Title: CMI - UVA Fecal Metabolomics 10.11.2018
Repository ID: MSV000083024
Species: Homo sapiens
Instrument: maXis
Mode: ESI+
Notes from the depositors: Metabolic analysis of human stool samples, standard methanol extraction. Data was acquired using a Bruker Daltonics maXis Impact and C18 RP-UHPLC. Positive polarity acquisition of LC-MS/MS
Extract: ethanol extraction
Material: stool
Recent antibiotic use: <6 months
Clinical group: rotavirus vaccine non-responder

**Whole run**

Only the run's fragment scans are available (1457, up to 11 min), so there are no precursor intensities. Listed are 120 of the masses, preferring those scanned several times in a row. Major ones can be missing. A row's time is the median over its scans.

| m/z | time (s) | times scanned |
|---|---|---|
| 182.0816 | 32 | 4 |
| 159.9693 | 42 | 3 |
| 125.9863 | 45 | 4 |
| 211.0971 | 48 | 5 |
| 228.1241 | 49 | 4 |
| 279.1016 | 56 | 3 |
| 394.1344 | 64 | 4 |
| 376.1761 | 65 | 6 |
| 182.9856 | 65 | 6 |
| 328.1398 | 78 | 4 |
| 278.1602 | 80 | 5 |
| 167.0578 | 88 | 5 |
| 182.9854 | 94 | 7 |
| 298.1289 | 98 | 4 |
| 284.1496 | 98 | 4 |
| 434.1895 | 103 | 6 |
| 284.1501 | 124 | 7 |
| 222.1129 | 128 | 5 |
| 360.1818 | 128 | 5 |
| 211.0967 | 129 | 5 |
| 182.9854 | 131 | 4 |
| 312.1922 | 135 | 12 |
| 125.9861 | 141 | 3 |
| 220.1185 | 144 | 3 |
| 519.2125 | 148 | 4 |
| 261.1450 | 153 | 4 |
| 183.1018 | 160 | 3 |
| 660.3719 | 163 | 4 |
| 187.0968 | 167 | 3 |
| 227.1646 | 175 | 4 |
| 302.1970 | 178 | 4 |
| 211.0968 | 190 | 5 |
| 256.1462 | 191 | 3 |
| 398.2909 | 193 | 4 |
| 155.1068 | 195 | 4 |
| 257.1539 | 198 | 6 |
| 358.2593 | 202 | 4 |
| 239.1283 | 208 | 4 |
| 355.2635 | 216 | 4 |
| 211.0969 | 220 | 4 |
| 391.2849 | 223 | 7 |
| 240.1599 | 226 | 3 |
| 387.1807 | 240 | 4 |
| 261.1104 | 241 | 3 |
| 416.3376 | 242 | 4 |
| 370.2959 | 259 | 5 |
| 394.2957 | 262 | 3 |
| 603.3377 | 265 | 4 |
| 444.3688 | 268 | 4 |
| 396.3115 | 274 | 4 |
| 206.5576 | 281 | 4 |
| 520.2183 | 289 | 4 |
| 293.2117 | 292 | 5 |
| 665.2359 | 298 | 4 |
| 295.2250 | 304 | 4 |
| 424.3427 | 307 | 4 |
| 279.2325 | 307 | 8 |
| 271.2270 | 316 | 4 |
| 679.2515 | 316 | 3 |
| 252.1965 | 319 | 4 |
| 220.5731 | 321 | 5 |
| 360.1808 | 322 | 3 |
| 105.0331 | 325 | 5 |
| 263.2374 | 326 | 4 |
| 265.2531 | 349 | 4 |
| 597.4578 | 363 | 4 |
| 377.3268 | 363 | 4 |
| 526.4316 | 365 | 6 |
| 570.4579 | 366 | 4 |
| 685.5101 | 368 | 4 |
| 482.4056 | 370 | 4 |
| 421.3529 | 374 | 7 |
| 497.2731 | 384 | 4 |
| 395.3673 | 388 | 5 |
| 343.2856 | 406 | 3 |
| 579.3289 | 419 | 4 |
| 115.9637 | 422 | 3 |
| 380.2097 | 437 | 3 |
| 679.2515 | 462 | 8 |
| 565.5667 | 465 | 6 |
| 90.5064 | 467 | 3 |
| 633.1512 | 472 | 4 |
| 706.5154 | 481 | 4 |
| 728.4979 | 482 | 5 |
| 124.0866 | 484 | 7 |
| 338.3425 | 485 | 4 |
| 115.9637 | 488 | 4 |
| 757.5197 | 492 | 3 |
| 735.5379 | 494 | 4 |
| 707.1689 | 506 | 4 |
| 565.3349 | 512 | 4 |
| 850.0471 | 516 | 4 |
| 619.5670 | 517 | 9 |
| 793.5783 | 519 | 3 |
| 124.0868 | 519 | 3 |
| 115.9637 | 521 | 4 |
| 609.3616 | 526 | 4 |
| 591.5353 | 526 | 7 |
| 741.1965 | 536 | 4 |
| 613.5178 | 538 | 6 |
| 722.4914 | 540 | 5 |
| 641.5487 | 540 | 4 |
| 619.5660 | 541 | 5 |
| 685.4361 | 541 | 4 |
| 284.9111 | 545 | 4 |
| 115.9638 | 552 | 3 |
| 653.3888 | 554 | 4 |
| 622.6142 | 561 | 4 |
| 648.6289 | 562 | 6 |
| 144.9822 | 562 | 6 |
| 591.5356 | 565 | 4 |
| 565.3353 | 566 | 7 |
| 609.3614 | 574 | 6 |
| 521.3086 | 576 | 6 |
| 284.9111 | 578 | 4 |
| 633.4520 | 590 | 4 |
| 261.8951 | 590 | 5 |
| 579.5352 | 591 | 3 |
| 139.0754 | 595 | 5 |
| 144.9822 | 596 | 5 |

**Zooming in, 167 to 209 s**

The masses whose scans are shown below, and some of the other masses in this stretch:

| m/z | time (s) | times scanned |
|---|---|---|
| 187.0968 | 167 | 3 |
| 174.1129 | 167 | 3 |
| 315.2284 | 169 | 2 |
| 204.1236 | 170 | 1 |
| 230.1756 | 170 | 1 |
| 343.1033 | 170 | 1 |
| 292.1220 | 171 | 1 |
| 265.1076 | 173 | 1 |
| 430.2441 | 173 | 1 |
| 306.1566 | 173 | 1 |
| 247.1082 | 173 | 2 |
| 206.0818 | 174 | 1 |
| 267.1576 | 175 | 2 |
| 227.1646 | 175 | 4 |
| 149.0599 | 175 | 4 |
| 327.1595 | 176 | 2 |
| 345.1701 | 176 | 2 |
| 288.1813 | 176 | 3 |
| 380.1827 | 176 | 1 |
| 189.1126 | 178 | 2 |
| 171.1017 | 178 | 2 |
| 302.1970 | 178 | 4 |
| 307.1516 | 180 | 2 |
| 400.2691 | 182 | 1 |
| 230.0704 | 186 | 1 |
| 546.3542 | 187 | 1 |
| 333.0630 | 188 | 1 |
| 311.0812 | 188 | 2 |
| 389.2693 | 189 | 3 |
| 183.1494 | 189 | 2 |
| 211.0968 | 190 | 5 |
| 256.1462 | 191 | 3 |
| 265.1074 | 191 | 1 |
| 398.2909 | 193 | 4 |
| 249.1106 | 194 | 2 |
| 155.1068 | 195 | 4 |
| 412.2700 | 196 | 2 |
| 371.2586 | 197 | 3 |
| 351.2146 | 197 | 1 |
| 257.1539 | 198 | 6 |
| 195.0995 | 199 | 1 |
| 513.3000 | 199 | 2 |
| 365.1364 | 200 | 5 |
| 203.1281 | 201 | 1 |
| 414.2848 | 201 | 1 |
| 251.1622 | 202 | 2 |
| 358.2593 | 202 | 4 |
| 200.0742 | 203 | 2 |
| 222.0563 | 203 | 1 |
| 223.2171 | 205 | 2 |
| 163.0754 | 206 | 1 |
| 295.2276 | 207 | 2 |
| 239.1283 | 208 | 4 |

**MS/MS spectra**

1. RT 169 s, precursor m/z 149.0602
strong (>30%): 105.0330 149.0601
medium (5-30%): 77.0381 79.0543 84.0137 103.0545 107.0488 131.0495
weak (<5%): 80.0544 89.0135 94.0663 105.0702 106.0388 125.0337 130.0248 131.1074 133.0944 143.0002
Ion C9H9O2+, likely [M+H]+ of C9H8O2; structure open.
Peak formulas, by exact mass:
  77.0381 = C6H5+
  79.0543 = C6H7+
  103.0545 = C8H7+
  105.0330 = C7H5O+
  105.0702 = C8H9+
  107.0488 = C7H7O+
  131.0495 = C9H7O+
  149.0601 = precursor
Possible structures for C9H8O2 [M+H]+ (probability):
  Cinnamic acid, O=C(O)C=Cc1ccccc1 0.36
  3-Isochromanone, O=C1Cc2ccccc2CO1 0.04
  Vinyl benzoate, C=COC(=O)c1ccccc1 0.03
  not listed 0.57

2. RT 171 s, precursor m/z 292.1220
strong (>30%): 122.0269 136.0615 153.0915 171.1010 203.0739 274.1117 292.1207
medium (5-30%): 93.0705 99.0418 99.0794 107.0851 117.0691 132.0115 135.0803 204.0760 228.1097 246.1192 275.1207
Ion C12H22NO5S+, likely [M+H]+ of C12H21NO5S; structure open.
Peak formulas, by exact mass:
  93.0705 = C7H9+
  99.0794 = C6H11O+
  107.0851 = C8H11+
  117.0691 = C9H9+
  122.0269 = C3H8NO2S+
  132.0115 = C4H6NO2S+
  135.0803 = C9H11O+
  153.0915 = C9H13O2+
  171.1010 = C9H15O3+
  203.0739 = C9H15O3S+
  292.1207 = precursor

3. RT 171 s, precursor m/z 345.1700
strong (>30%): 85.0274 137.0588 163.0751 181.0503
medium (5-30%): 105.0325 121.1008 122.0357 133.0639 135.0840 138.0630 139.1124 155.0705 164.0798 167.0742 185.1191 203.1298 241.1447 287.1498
The ion is C20H25O5+.
Peak formulas, by exact mass:
  85.0274 = C4H5O2+
  105.0325 = C7H5O+
  121.1008 = C9H13+
  133.0639 = C9H9O+
  137.0588 = C8H9O2+
  139.1124 = C9H15O+
  155.0705 = C8H11O3+
  163.0751 = C10H11O2+
Possible structures (probability):
  Secoisolariciresinol, COc1cc(CC(CO)C(CO)Cc2ccc(O)c(OC)c2)ccc1O as [M+H-H2O]+ 0.26
  3,4-Divanillyltetrahydrofuran, COc1cc(CC2COCC2Cc2ccc(O)c(OC)c2)ccc1O as [M+H]+ 0.07
  not listed 0.67

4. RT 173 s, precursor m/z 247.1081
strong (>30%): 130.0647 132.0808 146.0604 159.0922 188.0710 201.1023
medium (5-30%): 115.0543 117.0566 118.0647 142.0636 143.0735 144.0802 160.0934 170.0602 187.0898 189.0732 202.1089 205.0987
[M+H]+, C13H14N2O3, CC(=O)NC(Cc1c[nH]c2ccccc12)C(=O)O, N-Acetyltryptophan [level 2].
Peak formulas, by exact mass:
  115.0543 = C9H7+
  117.0566 = C8H7N+•
  118.0647 = C8H8N+ from *c1c[nH]c2ccccc12
  130.0647 = C9H8N+ indolylmethyl (quinolinium)
  132.0808 = C9H10N+ from *Cc1c[nH]c2ccccc12
  143.0735 = C10H9N+•
  144.0802 = C10H10N+
  146.0604 = C9H8NO+
  159.0922 = C10H11N2+ tryptophan immonium
  170.0602 = C11H8NO+
  188.0710 = C11H10NO2+ from *C(Cc1c[nH]c2ccccc12)C(=O)O
  201.1023 = C12H13N2O+

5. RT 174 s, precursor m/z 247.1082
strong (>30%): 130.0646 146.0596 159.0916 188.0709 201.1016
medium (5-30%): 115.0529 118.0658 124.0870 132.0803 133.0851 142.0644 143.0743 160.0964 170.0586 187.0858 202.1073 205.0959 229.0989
C13H14N2O3, seen as [M+H]+. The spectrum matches N-Acetyltryptophan, CC(=O)NC(Cc1c[nH]c2ccccc12)C(=O)O (MSI level 2).
Peak formulas, by exact mass:
  118.0658 = C8H8N+ from *c1c[nH]c2ccccc12
  130.0646 = C9H8N+ indolylmethyl (quinolinium)
  132.0803 = C9H10N+ from *Cc1c[nH]c2ccccc12
  142.0644 = C10H8N+
  146.0596 = C9H8NO+
  159.0916 = C10H11N2+ tryptophan immonium
  187.0858 = C11H11N2O+
  188.0709 = C11H10NO2+ from *C(Cc1c[nH]c2ccccc12)C(=O)O
  201.1016 = C12H13N2O+
  205.0959 = C11H13N2O2+

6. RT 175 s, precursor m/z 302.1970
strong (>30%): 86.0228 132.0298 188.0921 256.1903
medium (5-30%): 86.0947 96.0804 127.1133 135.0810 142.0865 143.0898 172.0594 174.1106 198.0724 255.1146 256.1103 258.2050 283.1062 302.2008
Ion C15H28NO5+, likely [M+H]+ of C15H27NO5; structure open.
Peak formulas, by exact mass:
  86.0228 = C3H4NO2+
  96.0804 = C6H10N+
  132.0298 = C4H6NO4+
  135.0810 = C9H11O+
  142.0865 = C7H12NO2+
  172.0594 = C7H10NO4+
  188.0921 = C8H14NO4+
  256.1903 = C14H26NO3+
  258.2050 = C14H28NO3+

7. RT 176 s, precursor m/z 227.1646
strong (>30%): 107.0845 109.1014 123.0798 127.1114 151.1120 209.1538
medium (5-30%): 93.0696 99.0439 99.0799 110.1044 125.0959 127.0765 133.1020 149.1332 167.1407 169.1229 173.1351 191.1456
Ion C13H23O3+, likely [M+H]+ of C13H22O3; structure open.
Peak formulas, by exact mass:
  93.0696 = C7H9+
  99.0439 = C5H7O2+
  99.0799 = C6H11O+
  107.0845 = C8H11+
  109.1014 = C8H13+
  123.0798 = C8H11O+
  125.0959 = C8H13O+
  127.1114 = C8H15O+
  133.1020 = C10H13+
  149.1332 = C11H17+
  151.1120 = C10H15O+
  169.1229 = C10H17O2+
  209.1538 = C13H21O2+
Possible structures for C13H22O3 [M+H]+ (probability):
  6,6-dimethyl-2,5,10-undecanetrione, CC(=O)CCCC(C)(C)C(=O)CCC(C)=O 0.19
  not listed 0.81

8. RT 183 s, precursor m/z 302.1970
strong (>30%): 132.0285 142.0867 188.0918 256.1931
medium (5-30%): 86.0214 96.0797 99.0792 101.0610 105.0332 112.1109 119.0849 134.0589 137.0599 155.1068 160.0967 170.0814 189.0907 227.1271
Ion C15H28NO5+, likely [M+H]+ of C15H27NO5; structure open.
Peak formulas, by exact mass:
  96.0797 = C6H10N+
  105.0332 = C7H5O+
  112.1109 = C7H14N+
  119.0849 = C9H11+
  132.0285 = C4H6NO4+
  134.0589 = C8H8NO+
  137.0599 = C8H9O2+
  142.0867 = C7H12NO2+
  155.1068 = C9H15O2+
  160.0967 = C7H14NO3+
  170.0814 = C8H12NO3+
  188.0918 = C8H14NO4+
  189.0907 = C12H13O2+
  227.1271 = C12H19O4+

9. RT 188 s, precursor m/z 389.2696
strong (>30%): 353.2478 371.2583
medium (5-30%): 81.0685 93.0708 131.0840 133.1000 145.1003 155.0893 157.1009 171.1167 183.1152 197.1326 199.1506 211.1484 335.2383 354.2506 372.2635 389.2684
The ion is C24H37O4+. Class: Steroids and steroid derivatives.
Peak formulas, by exact mass:
  133.1000 = C10H13+
  145.1003 = C11H13+
  157.1009 = C12H13+
  171.1167 = C13H15+
  197.1326 = C15H17+
  211.1484 = C16H19+
  353.2478 = C24H33O2+
  371.2583 = C24H35O3+
  389.2684 = precursor
Possible structures (probability):
  3beta-Hydroxy-11-oxo-5beta-chol-8-en-24-oic Acid, CC(CCC(=O)O)C1CCC2C3=C(C(=O)CC21C)C1(C)CCC(O)CC1CC3 as [M+H]+ 0.04
  3,12-Diketocholanic acid, CC(CCC(=O)O)C1CCC2C3CCC4CC(=O)CCC4(C)C3CC(=O)C12C as [M+H]+ 0.04
  3beta,7alpha,12alpha-Trihydroxychol-5-en-24-oic Acid, CC(CCC(=O)O)C1CCC2C3C(O)C=C4CC(O)CCC4(C)C3CC(O)C12C as [M+H-H2O]+ 0.03
  not listed 0.89

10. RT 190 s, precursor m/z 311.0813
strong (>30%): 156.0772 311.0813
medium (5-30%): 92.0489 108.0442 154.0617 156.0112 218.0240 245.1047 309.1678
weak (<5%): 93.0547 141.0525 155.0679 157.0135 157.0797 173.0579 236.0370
Neutral formula C12H14N4O4S ([M+H]+); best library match Sulfadimethoxine, SMILES COc1cc(NS(=O)(=O)c2ccc(N)cc2)nc(OC)n1. The spectrum does not separate it from Sulfadoxine (COc1ncnc(NS(=O)(=O)c2ccc(N)cc2)c1OC). Compound class: Benzene and substituted derivatives.
Peak formulas, by exact mass:
  92.0489 = C6H6N+
  108.0442 = C6H6NO+
  154.0617 = C6H8N3O2+
  156.0112 = C6H6NO2S+
  156.0772 = C6H10N3O2+
  173.0579 = C9H7N3O+•
  311.0813 = precursor

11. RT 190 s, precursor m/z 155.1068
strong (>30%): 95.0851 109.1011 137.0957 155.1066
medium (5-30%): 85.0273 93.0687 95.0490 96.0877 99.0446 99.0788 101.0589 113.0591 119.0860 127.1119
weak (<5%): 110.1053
The ion is C9H15O2+.
Peak formulas, by exact mass:
  93.0687 = C7H9+
  95.0490 = C6H7O+
  95.0851 = C7H11+
  99.0446 = C5H7O2+
  101.0589 = C5H9O2+
  109.1011 = C8H13+
  113.0591 = C6H9O2+
  119.0860 = C9H11+
  127.1119 = C8H15O+
  137.0957 = C9H13O+
  155.1066 = precursor

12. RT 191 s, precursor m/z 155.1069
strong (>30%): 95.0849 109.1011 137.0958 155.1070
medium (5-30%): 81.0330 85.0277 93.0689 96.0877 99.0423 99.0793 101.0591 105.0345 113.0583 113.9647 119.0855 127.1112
The ion is C9H15O2+.
Peak formulas, by exact mass:
  81.0330 = C5H5O+
  85.0277 = C4H5O2+
  93.0689 = C7H9+
  95.0849 = C7H11+
  101.0591 = C5H9O2+
  109.1011 = C8H13+
  119.0855 = C9H11+
  127.1112 = C8H15O+
  137.0958 = C9H13O+
  155.1070 = precursor

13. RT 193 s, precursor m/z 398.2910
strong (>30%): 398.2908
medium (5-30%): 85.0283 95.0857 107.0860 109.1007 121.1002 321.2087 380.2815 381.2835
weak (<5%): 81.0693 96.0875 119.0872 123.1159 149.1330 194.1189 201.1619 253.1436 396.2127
The ion is C22H40NO5+.
Peak formulas, by exact mass:
  81.0693 = C6H9+
  85.0283 = C4H5O2+
  95.0857 = C7H11+
  107.0860 = C8H11+
  109.1007 = C8H13+
  121.1002 = C9H13+
  123.1159 = C9H15+
  149.1330 = C11H17+
  253.1436 = C14H21O4+
  398.2908 = precursor

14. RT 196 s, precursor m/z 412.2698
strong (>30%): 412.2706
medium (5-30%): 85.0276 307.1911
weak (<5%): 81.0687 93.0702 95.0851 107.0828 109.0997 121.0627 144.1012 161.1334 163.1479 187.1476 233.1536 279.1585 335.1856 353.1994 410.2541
Level 3: CAR 15:3;O2 | C22H37NO6 | [M+H]+.
Peak formulas, by exact mass:
  85.0276 = C4H5O2+
  93.0702 = C7H9+
  95.0851 = C7H11+
  144.1012 = C7H14NO2+
  163.1479 = C12H19+
  187.1476 = C14H19+
  233.1536 = C15H21O2+
  279.1585 = C16H23O4+
  307.1911 = C18H27O4+
  335.1856 = C19H27O5+
  412.2706 = precursor

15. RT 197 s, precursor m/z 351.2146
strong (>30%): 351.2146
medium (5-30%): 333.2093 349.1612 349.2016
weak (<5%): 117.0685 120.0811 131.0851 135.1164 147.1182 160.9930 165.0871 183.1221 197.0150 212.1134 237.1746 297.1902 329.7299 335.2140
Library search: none. Formula: undetermined. Small ions: 135.1164 C10H15+, 131.0851 C10H11+, 120.0811 C8H10N+.

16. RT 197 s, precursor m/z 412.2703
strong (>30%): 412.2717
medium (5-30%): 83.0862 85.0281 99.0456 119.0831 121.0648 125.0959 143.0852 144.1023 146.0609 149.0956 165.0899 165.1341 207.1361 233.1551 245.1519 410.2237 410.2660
acylcarnitine; CAR 15:3;O2; C22H37NO6; [M+H]+.
Peak formulas, by exact mass:
  83.0862 = C6H11+
  85.0281 = C4H5O2+
  121.0648 = C8H9O+
  125.0959 = C8H13O+
  143.0852 = C11H11+
  144.1023 = C7H14NO2+
  149.0956 = C10H13O+
  165.0899 = C10H13O2+
  412.2717 = precursor

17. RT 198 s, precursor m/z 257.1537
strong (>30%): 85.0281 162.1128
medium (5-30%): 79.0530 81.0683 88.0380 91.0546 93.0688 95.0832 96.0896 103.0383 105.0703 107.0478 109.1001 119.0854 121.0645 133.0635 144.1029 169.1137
Ion formula probably C17H21O2+. This scan alone may not settle the call.

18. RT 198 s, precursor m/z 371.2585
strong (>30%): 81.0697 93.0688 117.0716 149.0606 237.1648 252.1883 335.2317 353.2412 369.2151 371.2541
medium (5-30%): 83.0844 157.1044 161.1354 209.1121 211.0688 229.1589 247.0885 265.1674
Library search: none. Formula: undetermined. Small ions: 81.0697 C6H9+.

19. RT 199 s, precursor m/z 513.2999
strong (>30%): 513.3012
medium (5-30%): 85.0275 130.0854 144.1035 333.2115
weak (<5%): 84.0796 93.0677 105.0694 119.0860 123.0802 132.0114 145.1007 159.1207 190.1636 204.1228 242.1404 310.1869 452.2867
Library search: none. Formula: undetermined. Small ions: 145.1007 C11H13+, 123.0802 C8H11O+, 119.0860 C9H11+, 105.0694 C8H9+.

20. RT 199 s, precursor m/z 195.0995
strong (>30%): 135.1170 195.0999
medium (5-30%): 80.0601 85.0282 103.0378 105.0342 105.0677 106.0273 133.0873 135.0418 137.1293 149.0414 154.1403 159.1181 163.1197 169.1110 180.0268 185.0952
Ion formula probably C9H16NaO3+. This scan alone may not settle the call.

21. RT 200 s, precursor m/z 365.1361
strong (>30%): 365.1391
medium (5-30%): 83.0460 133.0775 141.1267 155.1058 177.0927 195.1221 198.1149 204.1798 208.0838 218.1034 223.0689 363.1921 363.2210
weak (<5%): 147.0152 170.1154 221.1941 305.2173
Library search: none. Formula: undetermined.

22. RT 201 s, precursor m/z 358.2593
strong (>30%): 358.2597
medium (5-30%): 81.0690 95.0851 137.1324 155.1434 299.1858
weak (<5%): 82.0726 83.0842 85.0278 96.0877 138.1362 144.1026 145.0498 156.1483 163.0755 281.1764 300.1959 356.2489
The ion is C19H36NO5+.
Peak formulas, by exact mass:
  81.0690 = C6H9+
  85.0278 = C4H5O2+
  95.0851 = C7H11+
  137.1324 = C10H17+
  144.1026 = C7H14NO2+
  145.0498 = C6H9O4+
  155.1434 = C10H19O+
  163.0755 = C10H11O2+
  299.1858 = C16H27O5+
  358.2597 = precursor

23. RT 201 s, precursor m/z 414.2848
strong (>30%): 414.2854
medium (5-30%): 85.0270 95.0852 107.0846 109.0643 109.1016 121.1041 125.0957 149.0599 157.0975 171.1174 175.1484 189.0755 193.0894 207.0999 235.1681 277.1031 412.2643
Ion formula probably C22H40NO6+. This scan alone may not settle the call.

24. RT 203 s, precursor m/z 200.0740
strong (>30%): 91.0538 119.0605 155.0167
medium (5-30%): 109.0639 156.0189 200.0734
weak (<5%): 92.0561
The ion is C9H14NO2S+. Class: Benzene and substituted derivatives. This scan alone may not settle the call.
Peak formulas, by exact mass:
  91.0538 = C7H7+
  109.0639 = C7H9O+
  155.0167 = C7H7O2S+
  200.0734 = precursor

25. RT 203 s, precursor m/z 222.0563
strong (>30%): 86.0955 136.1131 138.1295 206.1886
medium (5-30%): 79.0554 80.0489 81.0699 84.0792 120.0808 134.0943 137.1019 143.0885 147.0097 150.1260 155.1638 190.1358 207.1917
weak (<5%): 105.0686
The ion is C9H13NNaO2S+. This ion alone may not settle the call. Some main peaks are unassigned, so the spectrum may be mixed.

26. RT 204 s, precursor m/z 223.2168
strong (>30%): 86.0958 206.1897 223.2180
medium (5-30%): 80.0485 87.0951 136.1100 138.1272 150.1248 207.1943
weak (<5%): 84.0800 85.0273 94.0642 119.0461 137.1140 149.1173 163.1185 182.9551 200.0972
Ion C14H27N2+, likely [M+H]+ of C14H26N2; structure open. This scan alone may not settle the call.
Peak formulas, by exact mass:
  80.0485 = C5H6N+
  84.0800 = C5H10N+
  86.0958 = C5H12N+
  94.0642 = C6H8N+
  138.1272 = C9H16N+
  206.1897 = C14H24N+
  223.2180 = precursor

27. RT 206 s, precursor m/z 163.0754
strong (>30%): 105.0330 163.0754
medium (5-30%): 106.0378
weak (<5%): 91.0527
The ion is C10H11O2+. This scan alone may not settle the call.
Peak formulas, by exact mass:
  105.0330 = C7H5O+
  163.0754 = precursor
Possible structures for C10H10O2 [M+H]+ (probability):
  Allyl benzoate, C=CCOC(=O)c1ccccc1 0.26
  Benzoylacetone, CC(=O)CC(=O)c1ccccc1 0.04
  not listed 0.70

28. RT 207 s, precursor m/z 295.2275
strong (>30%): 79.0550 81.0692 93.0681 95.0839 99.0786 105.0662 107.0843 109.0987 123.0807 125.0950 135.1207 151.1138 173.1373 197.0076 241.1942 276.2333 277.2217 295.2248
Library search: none. Formula: undetermined. Neutral losses: 3 H2O to 241.1942. Small ions: 123.0807 C8H11O+, 81.0692 C6H9+.

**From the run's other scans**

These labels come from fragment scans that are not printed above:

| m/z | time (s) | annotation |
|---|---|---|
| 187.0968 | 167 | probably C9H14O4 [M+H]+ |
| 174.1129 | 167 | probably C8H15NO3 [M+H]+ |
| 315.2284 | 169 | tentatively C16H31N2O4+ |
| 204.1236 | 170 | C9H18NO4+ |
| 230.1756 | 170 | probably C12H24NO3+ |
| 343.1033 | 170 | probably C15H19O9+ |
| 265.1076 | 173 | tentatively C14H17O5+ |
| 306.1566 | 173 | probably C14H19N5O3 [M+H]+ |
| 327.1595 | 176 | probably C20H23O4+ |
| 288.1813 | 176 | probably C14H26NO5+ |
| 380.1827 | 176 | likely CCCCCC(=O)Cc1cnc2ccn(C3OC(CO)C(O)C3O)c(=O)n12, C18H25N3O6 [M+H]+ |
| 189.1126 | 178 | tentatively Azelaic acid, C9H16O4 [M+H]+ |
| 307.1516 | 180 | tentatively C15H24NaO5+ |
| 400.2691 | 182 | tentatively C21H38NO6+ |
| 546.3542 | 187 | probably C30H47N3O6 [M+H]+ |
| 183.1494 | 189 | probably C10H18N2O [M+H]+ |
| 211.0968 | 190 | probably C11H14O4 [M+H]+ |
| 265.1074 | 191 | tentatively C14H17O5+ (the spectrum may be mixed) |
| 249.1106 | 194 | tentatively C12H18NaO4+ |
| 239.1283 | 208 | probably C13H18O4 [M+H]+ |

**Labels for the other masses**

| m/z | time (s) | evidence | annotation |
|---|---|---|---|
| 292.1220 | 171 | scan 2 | probably C12H21NO5S [M+H]+ |
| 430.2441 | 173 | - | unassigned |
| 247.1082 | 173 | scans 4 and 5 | putatively N-Acetyltryptophan, C13H14N2O3 [M+H]+ |
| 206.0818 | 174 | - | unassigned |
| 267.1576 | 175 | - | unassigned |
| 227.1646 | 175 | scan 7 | probably C13H22O3 [M+H]+ |
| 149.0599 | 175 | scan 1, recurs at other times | probably C9H8O2 [M+H]+ (perhaps background, or a peak's tail) |
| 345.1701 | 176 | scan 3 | C20H25O5+ |
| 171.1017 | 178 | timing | probably [M+H-H2O]+ of the molecule that gives 189.1126 (tentatively Azelaic acid) |
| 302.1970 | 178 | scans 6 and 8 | probably C15H27NO5 [M+H]+ |
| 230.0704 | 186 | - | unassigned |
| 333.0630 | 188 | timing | probably [M+Na]+ of the molecule that gives 311.0812 (putatively Sulfadimethoxine or an isomer), often an added standard |
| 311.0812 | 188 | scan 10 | putatively Sulfadimethoxine or an isomer, C12H14N4O4S [M+H]+, often an added standard |
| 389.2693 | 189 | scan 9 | C24H37O4+ |
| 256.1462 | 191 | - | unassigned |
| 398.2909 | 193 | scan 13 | C22H40NO5+ |
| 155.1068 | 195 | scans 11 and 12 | C9H15O2+ |
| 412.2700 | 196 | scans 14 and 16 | CAR 15:3;O2, C22H37NO6 [M+H]+ |
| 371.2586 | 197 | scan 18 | unassigned |
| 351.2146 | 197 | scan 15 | unassigned |
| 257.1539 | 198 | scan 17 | tentatively C17H21O2+ |
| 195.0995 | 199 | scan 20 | tentatively C9H16NaO3+ |
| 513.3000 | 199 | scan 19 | unassigned |
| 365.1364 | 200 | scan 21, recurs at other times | unassigned (perhaps background, or a peak's tail) |
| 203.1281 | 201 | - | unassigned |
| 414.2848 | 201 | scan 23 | tentatively C22H40NO6+ |
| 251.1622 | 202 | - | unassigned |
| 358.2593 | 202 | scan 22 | C19H36NO5+ |
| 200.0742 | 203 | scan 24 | probably C9H14NO2S+ |
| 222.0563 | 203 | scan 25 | probably C9H13NNaO2S+ (the spectrum may be mixed) |
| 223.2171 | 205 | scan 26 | probably C14H26N2 [M+H]+ |
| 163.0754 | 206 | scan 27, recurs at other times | probably C10H11O2+ (perhaps background, or a peak's tail) |
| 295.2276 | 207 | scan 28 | unassigned |

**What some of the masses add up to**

- At 178 s, 2 masses probably come from one molecule, tentatively Azelaic acid (C9H16O4): 189.1126 [M+H]+ and 171.1017 [M+H-H2O]+.
- At 188 s, 2 masses probably come from one molecule, putatively Sulfadimethoxine or an isomer (C12H14N4O4S), often an added standard: 311.0812 [M+H]+ and 333.0630 [M+Na]+.